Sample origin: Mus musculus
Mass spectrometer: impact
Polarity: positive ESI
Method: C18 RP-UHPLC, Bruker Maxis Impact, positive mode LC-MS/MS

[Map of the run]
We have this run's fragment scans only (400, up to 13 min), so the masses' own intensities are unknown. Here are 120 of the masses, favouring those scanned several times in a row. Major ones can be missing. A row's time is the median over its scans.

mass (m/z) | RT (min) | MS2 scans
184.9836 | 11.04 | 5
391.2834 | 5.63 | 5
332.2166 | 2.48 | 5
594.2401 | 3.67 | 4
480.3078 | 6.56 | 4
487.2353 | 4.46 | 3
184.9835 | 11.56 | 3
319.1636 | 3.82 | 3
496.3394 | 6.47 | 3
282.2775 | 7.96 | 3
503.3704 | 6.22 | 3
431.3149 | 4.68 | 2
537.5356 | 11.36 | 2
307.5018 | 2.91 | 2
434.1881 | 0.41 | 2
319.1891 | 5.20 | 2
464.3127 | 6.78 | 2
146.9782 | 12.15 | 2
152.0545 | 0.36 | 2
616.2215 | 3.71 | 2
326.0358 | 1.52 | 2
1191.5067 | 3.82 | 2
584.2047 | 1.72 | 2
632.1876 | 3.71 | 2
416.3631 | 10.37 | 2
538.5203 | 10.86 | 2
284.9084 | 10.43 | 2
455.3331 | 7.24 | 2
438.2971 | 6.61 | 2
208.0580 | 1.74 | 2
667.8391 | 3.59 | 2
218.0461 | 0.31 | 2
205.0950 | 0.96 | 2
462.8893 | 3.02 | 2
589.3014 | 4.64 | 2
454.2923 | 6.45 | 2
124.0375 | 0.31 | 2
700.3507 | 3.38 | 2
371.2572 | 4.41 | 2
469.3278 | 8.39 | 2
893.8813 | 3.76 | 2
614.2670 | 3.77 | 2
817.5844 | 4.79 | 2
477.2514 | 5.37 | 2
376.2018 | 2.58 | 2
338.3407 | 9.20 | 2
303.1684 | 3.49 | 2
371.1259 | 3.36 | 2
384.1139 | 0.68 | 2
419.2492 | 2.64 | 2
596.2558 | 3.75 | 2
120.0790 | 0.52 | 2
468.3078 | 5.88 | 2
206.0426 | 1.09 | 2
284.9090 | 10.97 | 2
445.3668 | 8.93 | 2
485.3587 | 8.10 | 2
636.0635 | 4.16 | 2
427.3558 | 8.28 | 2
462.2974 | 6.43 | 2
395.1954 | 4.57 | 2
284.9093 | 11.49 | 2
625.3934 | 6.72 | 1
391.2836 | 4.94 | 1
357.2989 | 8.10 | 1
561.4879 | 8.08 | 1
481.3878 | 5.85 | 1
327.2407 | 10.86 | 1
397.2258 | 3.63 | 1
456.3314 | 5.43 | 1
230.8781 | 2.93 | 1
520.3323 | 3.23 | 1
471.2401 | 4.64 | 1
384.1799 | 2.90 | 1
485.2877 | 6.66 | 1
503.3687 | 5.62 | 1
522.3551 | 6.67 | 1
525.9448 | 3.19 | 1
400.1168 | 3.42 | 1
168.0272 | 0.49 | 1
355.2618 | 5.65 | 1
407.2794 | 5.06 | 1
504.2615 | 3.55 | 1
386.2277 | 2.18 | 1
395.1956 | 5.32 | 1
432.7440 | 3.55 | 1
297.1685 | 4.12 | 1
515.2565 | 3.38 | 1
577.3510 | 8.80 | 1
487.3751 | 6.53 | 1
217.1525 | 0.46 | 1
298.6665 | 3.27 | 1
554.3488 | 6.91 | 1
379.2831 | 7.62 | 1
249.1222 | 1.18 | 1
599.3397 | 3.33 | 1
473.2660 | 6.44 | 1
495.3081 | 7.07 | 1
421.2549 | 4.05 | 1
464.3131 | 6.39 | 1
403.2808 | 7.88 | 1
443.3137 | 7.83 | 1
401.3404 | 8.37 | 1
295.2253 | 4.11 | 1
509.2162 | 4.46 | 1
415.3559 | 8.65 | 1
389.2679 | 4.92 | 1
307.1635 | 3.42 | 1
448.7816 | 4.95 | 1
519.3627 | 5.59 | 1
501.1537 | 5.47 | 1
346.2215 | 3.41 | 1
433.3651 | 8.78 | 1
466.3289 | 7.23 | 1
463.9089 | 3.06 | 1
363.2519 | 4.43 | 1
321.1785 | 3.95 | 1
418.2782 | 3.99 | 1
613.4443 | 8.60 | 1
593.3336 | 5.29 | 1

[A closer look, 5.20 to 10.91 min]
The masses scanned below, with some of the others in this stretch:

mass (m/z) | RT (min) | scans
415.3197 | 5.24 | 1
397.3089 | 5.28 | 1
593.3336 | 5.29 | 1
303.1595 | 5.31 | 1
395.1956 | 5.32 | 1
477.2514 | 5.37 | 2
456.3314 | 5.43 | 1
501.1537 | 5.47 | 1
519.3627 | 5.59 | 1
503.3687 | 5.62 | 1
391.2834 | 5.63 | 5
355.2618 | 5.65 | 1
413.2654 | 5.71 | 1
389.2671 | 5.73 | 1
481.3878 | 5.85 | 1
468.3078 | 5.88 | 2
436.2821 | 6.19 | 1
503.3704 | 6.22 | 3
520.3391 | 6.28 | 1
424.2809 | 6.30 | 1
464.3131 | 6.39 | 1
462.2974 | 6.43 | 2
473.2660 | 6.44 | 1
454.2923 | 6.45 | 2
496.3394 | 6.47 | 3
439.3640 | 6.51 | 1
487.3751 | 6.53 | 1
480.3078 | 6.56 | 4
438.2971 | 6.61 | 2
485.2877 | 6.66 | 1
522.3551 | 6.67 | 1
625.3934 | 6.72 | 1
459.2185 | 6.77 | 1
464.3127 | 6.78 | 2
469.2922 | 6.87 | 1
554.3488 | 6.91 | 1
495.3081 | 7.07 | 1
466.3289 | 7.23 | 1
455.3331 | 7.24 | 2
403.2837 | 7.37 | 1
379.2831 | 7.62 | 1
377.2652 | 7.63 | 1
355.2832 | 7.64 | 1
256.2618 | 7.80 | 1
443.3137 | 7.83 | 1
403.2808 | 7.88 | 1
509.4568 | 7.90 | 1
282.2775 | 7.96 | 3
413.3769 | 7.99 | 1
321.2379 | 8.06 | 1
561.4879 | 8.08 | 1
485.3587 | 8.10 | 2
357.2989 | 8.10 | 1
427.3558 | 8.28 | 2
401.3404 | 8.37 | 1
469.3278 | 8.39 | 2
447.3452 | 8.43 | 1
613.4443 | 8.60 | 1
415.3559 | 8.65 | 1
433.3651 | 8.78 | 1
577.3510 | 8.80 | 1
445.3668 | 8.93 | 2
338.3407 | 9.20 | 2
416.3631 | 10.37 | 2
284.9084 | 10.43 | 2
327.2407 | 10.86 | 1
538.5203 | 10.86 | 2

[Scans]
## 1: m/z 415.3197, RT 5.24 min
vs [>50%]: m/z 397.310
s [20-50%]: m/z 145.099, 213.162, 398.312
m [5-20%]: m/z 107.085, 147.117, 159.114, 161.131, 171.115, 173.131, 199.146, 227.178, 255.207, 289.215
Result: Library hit: trihydroxycholestanoic acid; C27H46O5; [M+H-2H2O]+; CC(CCCC(C)C1CCC2C3C(O)CC4CC(O)CCC4(C)C3CC(O)C12C)C(=O)O. Class: Lipids and lipid-like molecules > Steroids and steroid derivatives.
Assigned peaks: 107.085 C8H11+; 145.099 C11H13+; 161.131 C12H17+; 171.115 C13H15+; 173.131 C13H17+; 199.146 C15H19+; 213.162 C16H21+; 227.178 C17H23+ (loss of C10H20O3); 255.207 C19H27+ (loss of C8H16O3)

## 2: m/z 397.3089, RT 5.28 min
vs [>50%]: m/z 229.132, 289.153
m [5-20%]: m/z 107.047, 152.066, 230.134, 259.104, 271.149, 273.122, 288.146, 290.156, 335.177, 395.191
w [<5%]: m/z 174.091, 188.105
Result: Best ion formula, uncertain: C27H41O2+. This ion alone may not settle the call. Some main peaks are unassigned, so the spectrum may be mixed.

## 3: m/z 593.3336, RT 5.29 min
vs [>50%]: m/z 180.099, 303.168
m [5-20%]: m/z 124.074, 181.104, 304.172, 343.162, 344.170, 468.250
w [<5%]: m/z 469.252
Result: [M+H]+ of C33H44N4O6; best candidate, uncertain: Urobilinogen, CCC1=C(C)C(Cc2[nH]c(Cc3[nH]c(CC4NC(=O)C(C)=C4CC)c(C)c3CCC(=O)O)c(CCC(=O)O)c2C)NC1=O. (p = 0.65). Class: Tetrapyrroles and derivatives.
Assigned peaks: 124.074 C7H10NO+; 180.099 C10H14NO2+; 303.168 C17H23N2O3+; 343.162 C19H23N2O4+; 468.250 C31H34NO3+
Chance of each structure for C33H44N4O6 [M+H]+: Urobilinogen, CCC1=C(C)C(Cc2[nH]c(Cc3[nH]c(CC4NC(=O)C(C)=C4CC)c(C)c3CCC(=O)O)c(CCC(=O)O)c2C)NC1=O (65%); CCC1=C(C)C(Cc2[nH]c(Cc3[nH]c(CC4NC(=O)C(CC)=C4C)c(C)c3CCC(=O)O)c(CCC(=O)O)c2C)NC1=O (6%); something else (29%)

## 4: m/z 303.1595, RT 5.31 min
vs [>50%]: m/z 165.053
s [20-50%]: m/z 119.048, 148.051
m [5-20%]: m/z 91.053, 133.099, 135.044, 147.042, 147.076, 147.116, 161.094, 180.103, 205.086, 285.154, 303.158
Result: Ion formula C18H23O4+; adduct and structure open. (p = 0.99).
Assigned peaks: 91.053 C7H7+; 119.048 C8H7O+ (loss of C10H16O3); 133.099 C10H13+ (loss of C8H10O4); 147.042 C9H7O2+ (loss of C9H16O2); 147.116 C11H15+ (loss of C7H8O4); 148.051 C9H8O2+•; 161.094 C11H13O+ (loss of C7H10O3); 165.053 C9H9O3+ (loss of C9H14O); 303.158 C18H23O4+ precursor

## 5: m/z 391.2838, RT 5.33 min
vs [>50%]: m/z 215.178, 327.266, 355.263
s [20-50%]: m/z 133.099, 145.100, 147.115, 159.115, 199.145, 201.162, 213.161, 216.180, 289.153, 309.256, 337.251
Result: [M+H]+ of 12-Ketolithocholic acid (C24H38O4); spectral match. CC(CCC(=O)O)C1CCC2C3CCC4CC(O)CCC4(C)C3CC(=O)C12C. Compound class: Steroids and steroid derivatives.
Assigned peaks: 133.099 C10H13+; 145.100 C11H13+; 147.115 C11H15+; 159.115 C12H15+; 199.145 C15H19+ (loss of C9H20O4); 201.162 C15H21+ (loss of C9H18O4); 213.161 C16H21+ (loss of C8H18O4); 215.178 C16H23+ (loss of C8H16O4); 309.256 C23H33+; 327.266 C23H35O+ (loss of CH2O2 + H2O)

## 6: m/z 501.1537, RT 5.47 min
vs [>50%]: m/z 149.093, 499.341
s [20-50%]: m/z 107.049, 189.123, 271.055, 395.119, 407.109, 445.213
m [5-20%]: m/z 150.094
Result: Ion formula C29H25O8+; adduct and structure open. A better scan would help confirm this. Some main peaks are unassigned, so the spectrum may be mixed.

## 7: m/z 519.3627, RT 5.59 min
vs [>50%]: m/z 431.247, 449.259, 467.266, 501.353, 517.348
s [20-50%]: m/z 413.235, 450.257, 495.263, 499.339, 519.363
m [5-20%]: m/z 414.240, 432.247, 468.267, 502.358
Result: Likely formula C29H52O6 ([M+Na]+, ion C29H52NaO6+). Some main peaks are unassigned, so the spectrum may be mixed.

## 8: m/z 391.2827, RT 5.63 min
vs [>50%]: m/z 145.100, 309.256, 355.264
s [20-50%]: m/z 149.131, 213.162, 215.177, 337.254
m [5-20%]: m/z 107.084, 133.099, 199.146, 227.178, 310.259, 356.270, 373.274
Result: [M+H]+ of 12-Ketolithocholic acid (C24H38O4); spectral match. C12CCC3CC(O)CCC3(C)C1CC(=O)C1(C)C(C(C)CCC(=O)O)CCC21. Compound class: Steroids and steroid derivatives.
Assigned peaks: 107.084 C8H11+; 145.100 C11H13+; 149.131 C11H17+; 199.146 C15H19+ (loss of C9H20O4); 213.162 C16H21+ (loss of C8H18O4); 215.177 C16H23+ (loss of C8H16O4); 227.178 C17H23+ (loss of C7H16O4); 309.256 C23H33+

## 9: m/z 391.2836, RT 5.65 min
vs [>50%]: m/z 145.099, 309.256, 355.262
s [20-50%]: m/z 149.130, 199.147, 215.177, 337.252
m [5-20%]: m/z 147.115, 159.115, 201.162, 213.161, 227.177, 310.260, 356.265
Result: 12-Ketolithocholic acid, C24H38O4, [M+H]+, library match (level 2). SMILES CC(CCC(=O)O)C1CCC2C3CCC4CC(O)CCC4(C)C3CC(=O)C12C. Class: Lipids and lipid-like molecules / Steroids and steroid derivatives.
Assigned peaks: 145.099 C11H13+; 147.115 C11H15+; 149.130 C11H17+; 159.115 C12H15+; 199.147 C15H19+ (loss of C9H20O4); 201.162 C15H21+ (loss of C9H18O4); 213.161 C16H21+ (loss of C8H18O4); 215.177 C16H23+ (loss of C8H16O4); 227.177 C17H23+ (loss of C7H16O4); 309.256 C23H33+; 355.262 C24H35O2+ (loss of 2 H2O)

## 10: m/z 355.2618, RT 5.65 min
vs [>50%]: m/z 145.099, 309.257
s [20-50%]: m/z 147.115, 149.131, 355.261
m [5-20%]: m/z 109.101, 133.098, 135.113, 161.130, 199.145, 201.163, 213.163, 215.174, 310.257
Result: This mass peaks at the same time as that of scan 5, and the two masses fit one molecule, C24H38O4, as [M+H]+ there and [M+H-2H2O]+ here. So this ion is probably C24H35O2+.
Assigned peaks: 109.101 C8H13+; 145.099 C11H13+; 147.115 C11H15+; 149.131 C11H17+; 161.130 C12H17+ (loss of C12H18O2); 199.145 C15H19+ (loss of C9H16O2); 213.163 C16H21+ (loss of C8H14O2); 355.261 C24H35O2+ precursor

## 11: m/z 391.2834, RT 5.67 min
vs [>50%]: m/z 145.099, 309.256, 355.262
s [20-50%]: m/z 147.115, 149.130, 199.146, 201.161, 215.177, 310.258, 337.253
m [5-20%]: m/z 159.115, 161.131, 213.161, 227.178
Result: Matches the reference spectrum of 12-Ketolithocholic acid. Formula C24H38O4, ion [M+H]+, structure C12CCC3C(CC(=O)C4(C)C(C(C)CCC(=O)O)CCC34)C1(C)CCC(O)C2. Belongs to Steroids and steroid derivatives.
Assigned peaks: 145.099 C11H13+; 147.115 C11H15+; 149.130 C11H17+; 159.115 C12H15+; 161.131 C12H17+; 199.146 C15H19+ (loss of C9H20O4); 201.161 C15H21+ (loss of C9H18O4); 213.161 C16H21+ (loss of C8H18O4); 215.177 C16H23+ (loss of C8H16O4); 227.178 C17H23+ (loss of C7H16O4); 309.256 C23H33+

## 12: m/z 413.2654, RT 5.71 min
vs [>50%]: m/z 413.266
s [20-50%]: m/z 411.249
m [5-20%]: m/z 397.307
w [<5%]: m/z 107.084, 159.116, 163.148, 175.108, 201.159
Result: This mass peaks at the same time as that of scan 5, and the two masses fit one molecule, C24H38O4, as [M+H]+ there and [M+Na]+ here. Going by this scan only: By mass alone: 159.116 C12H15+, 107.084 C8H11+.

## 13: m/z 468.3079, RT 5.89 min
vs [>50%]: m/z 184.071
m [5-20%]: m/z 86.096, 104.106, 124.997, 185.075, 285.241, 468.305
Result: LPC 14:0, C22H46NO7P, [M+H]+; lysophosphatidylcholine by its class-specific fragments. The spectrum gives chain length, not branching or attachment site.
Assigned peaks: 86.096 C5H12N+; 104.106 C5H14NO+; 184.071 C5H15NO4P+; 285.241 C17H33O3+ (loss of C5H14NO4P); 468.305 C22H47NO7P+ precursor

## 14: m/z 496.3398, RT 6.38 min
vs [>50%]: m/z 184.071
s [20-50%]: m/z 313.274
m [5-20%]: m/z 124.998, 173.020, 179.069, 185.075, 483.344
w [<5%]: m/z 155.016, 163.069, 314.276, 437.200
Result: Ion formula C24H51NO7P+; adduct and structure open. (p = 0.99). Class: Glycerophospholipids.
Assigned peaks: 124.998 C2H6O4P+; 173.020 C3H10O6P+; 179.069 C10H11O3+; 184.071 C5H15NO4P+; 313.274 C22H35N+•

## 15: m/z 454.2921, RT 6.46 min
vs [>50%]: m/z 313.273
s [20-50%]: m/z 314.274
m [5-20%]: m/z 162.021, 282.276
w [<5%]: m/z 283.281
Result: Level 3: LPE 16:0 | C21H44NO7P | [M+H]+.
Assigned peaks: 282.276 C18H36NO+ (loss of C3H9O6P); 313.273 C19H37O3+ (loss of C2H8NO4P)

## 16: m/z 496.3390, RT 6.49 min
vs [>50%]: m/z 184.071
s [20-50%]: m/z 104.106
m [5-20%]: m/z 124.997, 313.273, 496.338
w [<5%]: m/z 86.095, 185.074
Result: lysophosphatidylcholine; LPC 16:0; C24H50NO7P; [M+H]+. Branching and the place of the chain on the backbone are not determined.
Assigned peaks: 86.095 C5H12N+; 104.106 C5H14NO+; 124.997 C2H6O4P+; 184.071 C5H15NO4P+; 496.338 C24H51NO7P+ precursor

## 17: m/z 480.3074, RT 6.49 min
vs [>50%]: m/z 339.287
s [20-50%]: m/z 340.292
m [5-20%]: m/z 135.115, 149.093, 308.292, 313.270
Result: LPE 18:1, C23H46NO7P, [M+H]+; lysophosphatidylethanolamine by its class-specific fragments.
Assigned peaks: 135.115 C10H15+; 308.292 C20H38NO+ (loss of C3H9O6P); 313.270 C19H37O3+ (loss of C4H10NO4P); 339.287 C21H39O3+ (loss of C2H8NO4P)

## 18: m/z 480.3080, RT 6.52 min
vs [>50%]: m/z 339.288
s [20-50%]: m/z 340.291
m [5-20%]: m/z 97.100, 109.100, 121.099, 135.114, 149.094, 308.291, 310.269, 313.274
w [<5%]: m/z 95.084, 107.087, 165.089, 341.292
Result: Fragments are those of a lysophosphatidylethanolamine. Mass fits LPE 18:1, C23H46NO7P, as [M+H]+.
Assigned peaks: 95.084 C7H11+; 97.100 C7H13+; 109.100 C8H13+; 121.099 C9H13+; 149.094 C10H13O+; 165.089 C10H13O2+; 308.291 C20H38NO+ (loss of C3H9O6P); 339.288 C21H39O3+ (loss of C2H8NO4P)

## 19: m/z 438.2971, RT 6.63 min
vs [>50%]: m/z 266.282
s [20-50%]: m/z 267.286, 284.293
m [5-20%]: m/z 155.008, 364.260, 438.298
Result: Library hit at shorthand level: LPE O-16:1 | C21H44NO6P | [M+H]+. Belongs to ether lysophosphatidylethanolamine.
Assigned peaks: 155.008 C3H8O5P+; 266.282 C18H36N+ (loss of C3H9O6P); 284.293 C18H38NO+ (loss of C3H7O5P); 438.298 C21H45NO6P+ precursor

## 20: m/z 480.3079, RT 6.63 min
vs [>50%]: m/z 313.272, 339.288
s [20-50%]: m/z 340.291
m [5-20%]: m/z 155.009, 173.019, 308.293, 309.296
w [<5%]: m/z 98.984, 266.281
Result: Lipid: LPE 18:1 (C23H46NO7P, [M+H]+).
Assigned peaks: 98.984 H4O4P+; 155.009 C3H8O5P+; 173.019 C3H10O6P+; 266.281 C18H36N+; 308.293 C20H38NO+ (loss of C3H9O6P); 313.272 C19H37O3+ (loss of C4H10NO4P); 339.288 C21H39O3+ (loss of C2H8NO4P)

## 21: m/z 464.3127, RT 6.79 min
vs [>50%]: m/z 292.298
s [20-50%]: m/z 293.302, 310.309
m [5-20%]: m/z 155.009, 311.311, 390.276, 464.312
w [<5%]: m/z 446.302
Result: Likely formula C23H46NO6P ([M+H]+, ion C23H47NO6P+). (p = 0.99). Class: Glycerophospholipids.
Assigned peaks: 155.009 C3H8O5P+; 292.298 C20H38N+ (loss of C3H9O6P); 310.309 C20H40NO+ (loss of C3H7O5P); 464.312 C23H47NO6P+ precursor
Chance of each structure for C23H46NO6P [M+H]+: CCCCCC=CCC=CCCCCCCCCNCCOP(=O)(O)OCC(O)CO (in silico) (14%); something else (86%)

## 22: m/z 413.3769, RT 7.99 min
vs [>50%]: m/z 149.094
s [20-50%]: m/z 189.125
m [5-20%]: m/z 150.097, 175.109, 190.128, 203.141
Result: Ion formula C29H49O+; adduct and structure open. (p = 1.00). Class: Prenol lipids.
Assigned peaks: 149.094 C10H13O+; 175.109 C12H15O+; 189.125 C13H17O+; 203.141 C14H19O+

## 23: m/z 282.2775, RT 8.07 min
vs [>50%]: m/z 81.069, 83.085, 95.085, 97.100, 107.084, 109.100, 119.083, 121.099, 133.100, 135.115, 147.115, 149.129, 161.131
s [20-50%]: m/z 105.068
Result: Ion formula C18H36NO+; adduct and structure open. (p = 0.95).
Assigned peaks: 81.069 C6H9+; 83.085 C6H11+ (loss of C12H25NO); 95.085 C7H11+ (loss of C11H25NO); 97.100 C7H13+ (loss of C11H23NO); 105.068 C8H9+; 107.084 C8H11+; 109.100 C8H13+ (loss of C10H23NO); 121.099 C9H13+; 133.100 C10H13+; 135.115 C10H15+; 147.115 C11H15+

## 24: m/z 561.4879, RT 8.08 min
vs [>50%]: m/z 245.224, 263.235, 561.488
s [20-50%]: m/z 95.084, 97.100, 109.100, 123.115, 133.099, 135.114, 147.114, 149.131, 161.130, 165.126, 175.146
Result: Tentative: *OC(CC=CCCCCCCCC(=O)O)CCCCCC with * = one 18:2 acyl chain (C36H64O4, [M+H]+). Double-bond position and branching are not determined.
Assigned peaks: 149.131 C11H17+; 161.130 C12H17+; 165.126 C11H17O+; 175.146 C13H19+; 245.224 C18H29+; 263.235 C18H31O+; 561.488 C36H65O4+ precursor

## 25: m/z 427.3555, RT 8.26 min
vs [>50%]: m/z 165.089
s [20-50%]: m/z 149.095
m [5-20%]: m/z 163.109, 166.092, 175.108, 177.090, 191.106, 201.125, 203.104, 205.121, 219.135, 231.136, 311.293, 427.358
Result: Ion formula C29H47O2+; adduct and structure open. (p = 0.94). Class: Prenol lipids.
Assigned peaks: 149.095 C10H13O+; 165.089 C10H13O2+; 177.090 C11H13O2+; 191.106 C12H15O2+; 201.125 C14H17O+; 203.104 C13H15O2+; 205.121 C13H17O2+; 219.135 C14H19O2+; 231.136 C15H19O2+ (loss of C14H28)
Chance of each structure for C29H46O2 [M+H]+: CC(C)=CCCC(C)=CCCC(C)CCCC1(C)CCc2c(C)c(O)c(C)c(C)c2O1 (48%); something else (52%)

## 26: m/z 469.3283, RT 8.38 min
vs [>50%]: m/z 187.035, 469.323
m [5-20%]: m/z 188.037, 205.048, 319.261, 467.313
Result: Ion formula C28H46NaO4+; adduct and structure open. This ion alone may not settle the call. (p = 0.90).
Assigned peaks: 187.035 C9H8NaO3+; 319.261 C21H35O2+ (loss of C7H11NaO2); 469.323 C28H46NaO4+ precursor

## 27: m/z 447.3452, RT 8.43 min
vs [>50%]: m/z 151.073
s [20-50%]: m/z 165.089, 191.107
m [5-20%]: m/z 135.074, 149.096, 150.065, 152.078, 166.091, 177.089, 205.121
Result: Tentatively 13'-Carboxy-gamma-tocopherol, Cc1c(O)cc2c(c1C)OC(C)(CCCC(C)CCCC(C)CCCC(C)C(=O)O)CC2 or a related isomer (C28H46O4, [M+H]+). (p = 0.52). Class: Prenol lipids.
Assigned peaks: 151.073 C9H11O2+; 165.089 C10H13O2+; 177.089 C11H13O2+; 205.121 C13H17O2+
Chance of each structure for C28H46O4 [M+H]+: 13'-Carboxy-gamma-tocopherol, Cc1c(O)cc2c(c1C)OC(C)(CCCC(C)CCCC(C)CCCC(C)C(=O)O)CC2 (48%); CC1=C(C)C(=O)C(CCC(C)CCCC(C)CCCC(C)CCCC(C)C(=O)O)=CC1=O (11%); COc1cc(C)c2c(c1)CCC(C)(CCCC(C)CCCC(C)CCCC(C)C(=O)O)O2 (3%); something else (38%)

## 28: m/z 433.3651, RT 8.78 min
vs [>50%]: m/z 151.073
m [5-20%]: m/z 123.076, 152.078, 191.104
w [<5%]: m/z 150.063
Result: Likely formula C28H48O3 ([M+H]+, ion C28H49O3+). (p = 0.96). Class: Prenol lipids.
Assigned peaks: 151.073 C9H11O2+; 191.104 C12H15O2+

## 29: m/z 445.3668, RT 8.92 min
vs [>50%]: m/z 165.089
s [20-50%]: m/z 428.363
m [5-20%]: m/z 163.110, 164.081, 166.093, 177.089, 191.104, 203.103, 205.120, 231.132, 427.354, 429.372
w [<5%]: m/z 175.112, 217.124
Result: Ion formula C29H49O3+; adduct and structure open. (p = 1.00). Class: Prenol lipids.
Assigned peaks: 163.110 C11H15O+; 165.089 C10H13O2+; 177.089 C11H13O2+; 191.104 C12H15O2+; 203.103 C13H15O2+; 205.120 C13H17O2+; 427.354 C29H47O2+ (loss of H2O); 428.363 C29H48O2+•

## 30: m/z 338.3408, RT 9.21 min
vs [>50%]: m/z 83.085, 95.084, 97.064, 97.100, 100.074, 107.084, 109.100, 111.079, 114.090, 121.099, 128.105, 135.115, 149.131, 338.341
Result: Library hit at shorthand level: FA 22:1 amide | C22H43NO | [M+H]+. Double-bond position and branching are not determined. (fatty acid amide).
Assigned peaks: 83.085 C6H11+; 95.084 C7H11+; 97.064 C6H9O+; 97.100 C7H13+; 100.074 C5H10NO+; 107.084 C8H11+; 109.100 C8H13+; 111.079 C7H11O+; 114.090 C6H12NO+; 121.099 C9H13+; 128.105 C7H14NO+; 135.115 C10H15+; 149.131 C11H17+; 338.341 C22H44NO+ precursor

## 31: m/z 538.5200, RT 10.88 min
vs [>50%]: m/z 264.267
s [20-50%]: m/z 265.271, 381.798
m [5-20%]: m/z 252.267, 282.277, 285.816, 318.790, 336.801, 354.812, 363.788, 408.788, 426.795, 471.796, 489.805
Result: Fragments are those of a ceramide. Mass fits Cer 18:1;O2/16:0, C34H67NO3, as [M+H]+.
Assigned peaks: 252.267 C17H34N+; 264.267 C18H34N+; 282.277 C18H36NO+

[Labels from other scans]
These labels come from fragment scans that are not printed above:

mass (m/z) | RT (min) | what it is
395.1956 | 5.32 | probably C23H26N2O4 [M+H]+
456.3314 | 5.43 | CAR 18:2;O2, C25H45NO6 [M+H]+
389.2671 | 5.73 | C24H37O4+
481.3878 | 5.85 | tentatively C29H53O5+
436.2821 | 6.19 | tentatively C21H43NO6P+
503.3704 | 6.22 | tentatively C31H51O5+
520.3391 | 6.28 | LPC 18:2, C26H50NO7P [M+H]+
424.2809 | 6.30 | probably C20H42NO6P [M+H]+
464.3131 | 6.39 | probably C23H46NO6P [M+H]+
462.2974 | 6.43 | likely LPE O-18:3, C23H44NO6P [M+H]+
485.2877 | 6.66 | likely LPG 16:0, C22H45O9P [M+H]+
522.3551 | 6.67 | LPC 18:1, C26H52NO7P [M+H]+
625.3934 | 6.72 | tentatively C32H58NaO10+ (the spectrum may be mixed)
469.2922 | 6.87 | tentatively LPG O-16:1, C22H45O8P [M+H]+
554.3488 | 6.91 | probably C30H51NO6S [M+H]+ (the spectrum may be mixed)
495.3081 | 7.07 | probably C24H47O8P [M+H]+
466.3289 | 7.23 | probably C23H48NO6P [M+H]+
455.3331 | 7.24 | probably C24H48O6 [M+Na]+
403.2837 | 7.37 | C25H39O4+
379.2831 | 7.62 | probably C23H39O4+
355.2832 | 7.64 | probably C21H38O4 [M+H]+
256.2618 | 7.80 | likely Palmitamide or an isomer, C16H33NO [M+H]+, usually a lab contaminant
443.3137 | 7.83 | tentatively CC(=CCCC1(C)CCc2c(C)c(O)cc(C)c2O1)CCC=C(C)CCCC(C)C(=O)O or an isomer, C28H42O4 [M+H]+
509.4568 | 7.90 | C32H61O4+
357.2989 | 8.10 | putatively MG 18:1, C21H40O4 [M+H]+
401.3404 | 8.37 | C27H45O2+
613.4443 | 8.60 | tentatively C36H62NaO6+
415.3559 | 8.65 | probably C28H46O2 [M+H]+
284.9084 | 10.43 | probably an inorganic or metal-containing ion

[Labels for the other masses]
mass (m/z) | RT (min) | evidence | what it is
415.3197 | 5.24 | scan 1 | putatively trihydroxycholestanoic acid, C27H46O5 [M+H-2H2O]+
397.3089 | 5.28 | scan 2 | tentatively C27H41O2+ (the spectrum may be mixed)
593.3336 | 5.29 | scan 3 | tentatively Urobilinogen, C33H44N4O6 [M+H]+
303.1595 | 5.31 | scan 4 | C18H23O4+
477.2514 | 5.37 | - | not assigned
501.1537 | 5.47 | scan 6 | probably C29H25O8+ (the spectrum may be mixed)
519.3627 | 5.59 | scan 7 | probably C29H52O6 [M+Na]+ (the spectrum may be mixed)
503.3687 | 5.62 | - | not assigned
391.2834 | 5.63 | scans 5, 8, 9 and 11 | putatively 12-Ketolithocholic acid, C24H38O4 [M+H]+
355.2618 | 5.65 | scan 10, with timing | probably [M+H-2H2O]+ of the molecule that gives 391.2834 (putatively 12-Ketolithocholic acid)
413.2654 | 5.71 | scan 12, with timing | probably [M+Na]+ of the molecule that gives 391.2834 (putatively 12-Ketolithocholic acid)
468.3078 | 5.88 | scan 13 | LPC 14:0, C22H46NO7P [M+H]+
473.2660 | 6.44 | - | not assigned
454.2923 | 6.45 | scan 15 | LPE 16:0, C21H44NO7P [M+H]+
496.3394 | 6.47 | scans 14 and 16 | LPC 16:0, C24H50NO7P [M+H]+
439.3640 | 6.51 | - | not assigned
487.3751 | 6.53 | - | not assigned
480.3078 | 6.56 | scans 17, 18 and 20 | LPE 18:1, C23H46NO7P [M+H]+
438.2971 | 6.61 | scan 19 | putatively LPE O-16:1, C21H44NO6P [M+H]+
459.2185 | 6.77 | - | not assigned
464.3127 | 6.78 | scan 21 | probably C23H46NO6P [M+H]+
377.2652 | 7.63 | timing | probably [M+Na]+ of the molecule that gives 355.2832 (C21H38O4)
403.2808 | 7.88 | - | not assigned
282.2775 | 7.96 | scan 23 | C18H36NO+
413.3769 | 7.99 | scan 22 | C29H49O+
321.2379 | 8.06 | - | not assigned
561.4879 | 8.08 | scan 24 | probably C36H64O4 [M+H]+
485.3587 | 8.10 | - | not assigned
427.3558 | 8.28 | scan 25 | C29H47O2+
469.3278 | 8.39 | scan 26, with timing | probably [M+Na]+ of the molecule that gives 447.3452 (tentatively 13'-Carboxy-gamma-tocopherol or an isomer)
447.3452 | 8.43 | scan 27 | tentatively 13'-Carboxy-gamma-tocopherol or an isomer, C28H46O4 [M+H]+
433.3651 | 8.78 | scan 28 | probably C28H48O3 [M+H]+
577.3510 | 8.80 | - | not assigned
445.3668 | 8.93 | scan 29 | C29H49O3+
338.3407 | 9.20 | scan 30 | putatively FA 22:1 amide, C22H43NO [M+H]+, usually a lab contaminant
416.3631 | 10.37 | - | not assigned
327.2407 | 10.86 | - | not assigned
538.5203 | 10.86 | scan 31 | Cer 18:1;O2/16:0, C34H67NO3 [M+H]+

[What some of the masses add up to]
- At 5.63 min, 3 masses probably come from one molecule, putatively 12-Ketolithocholic acid (C24H38O4): 391.2834 [M+H]+, 413.2654 [M+Na]+ and 355.2618 [M+H-2H2O]+.
- At 7.64 min, 2 masses probably come from one molecule, C21H38O4: 355.2832 [M+H]+ and 377.2652 [M+Na]+.
- At 8.43 min, 2 masses probably come from one molecule, tentatively 13'-Carboxy-gamma-tocopherol or an isomer (C28H46O4): 447.3452 [M+H]+ and 469.3278 [M+Na]+.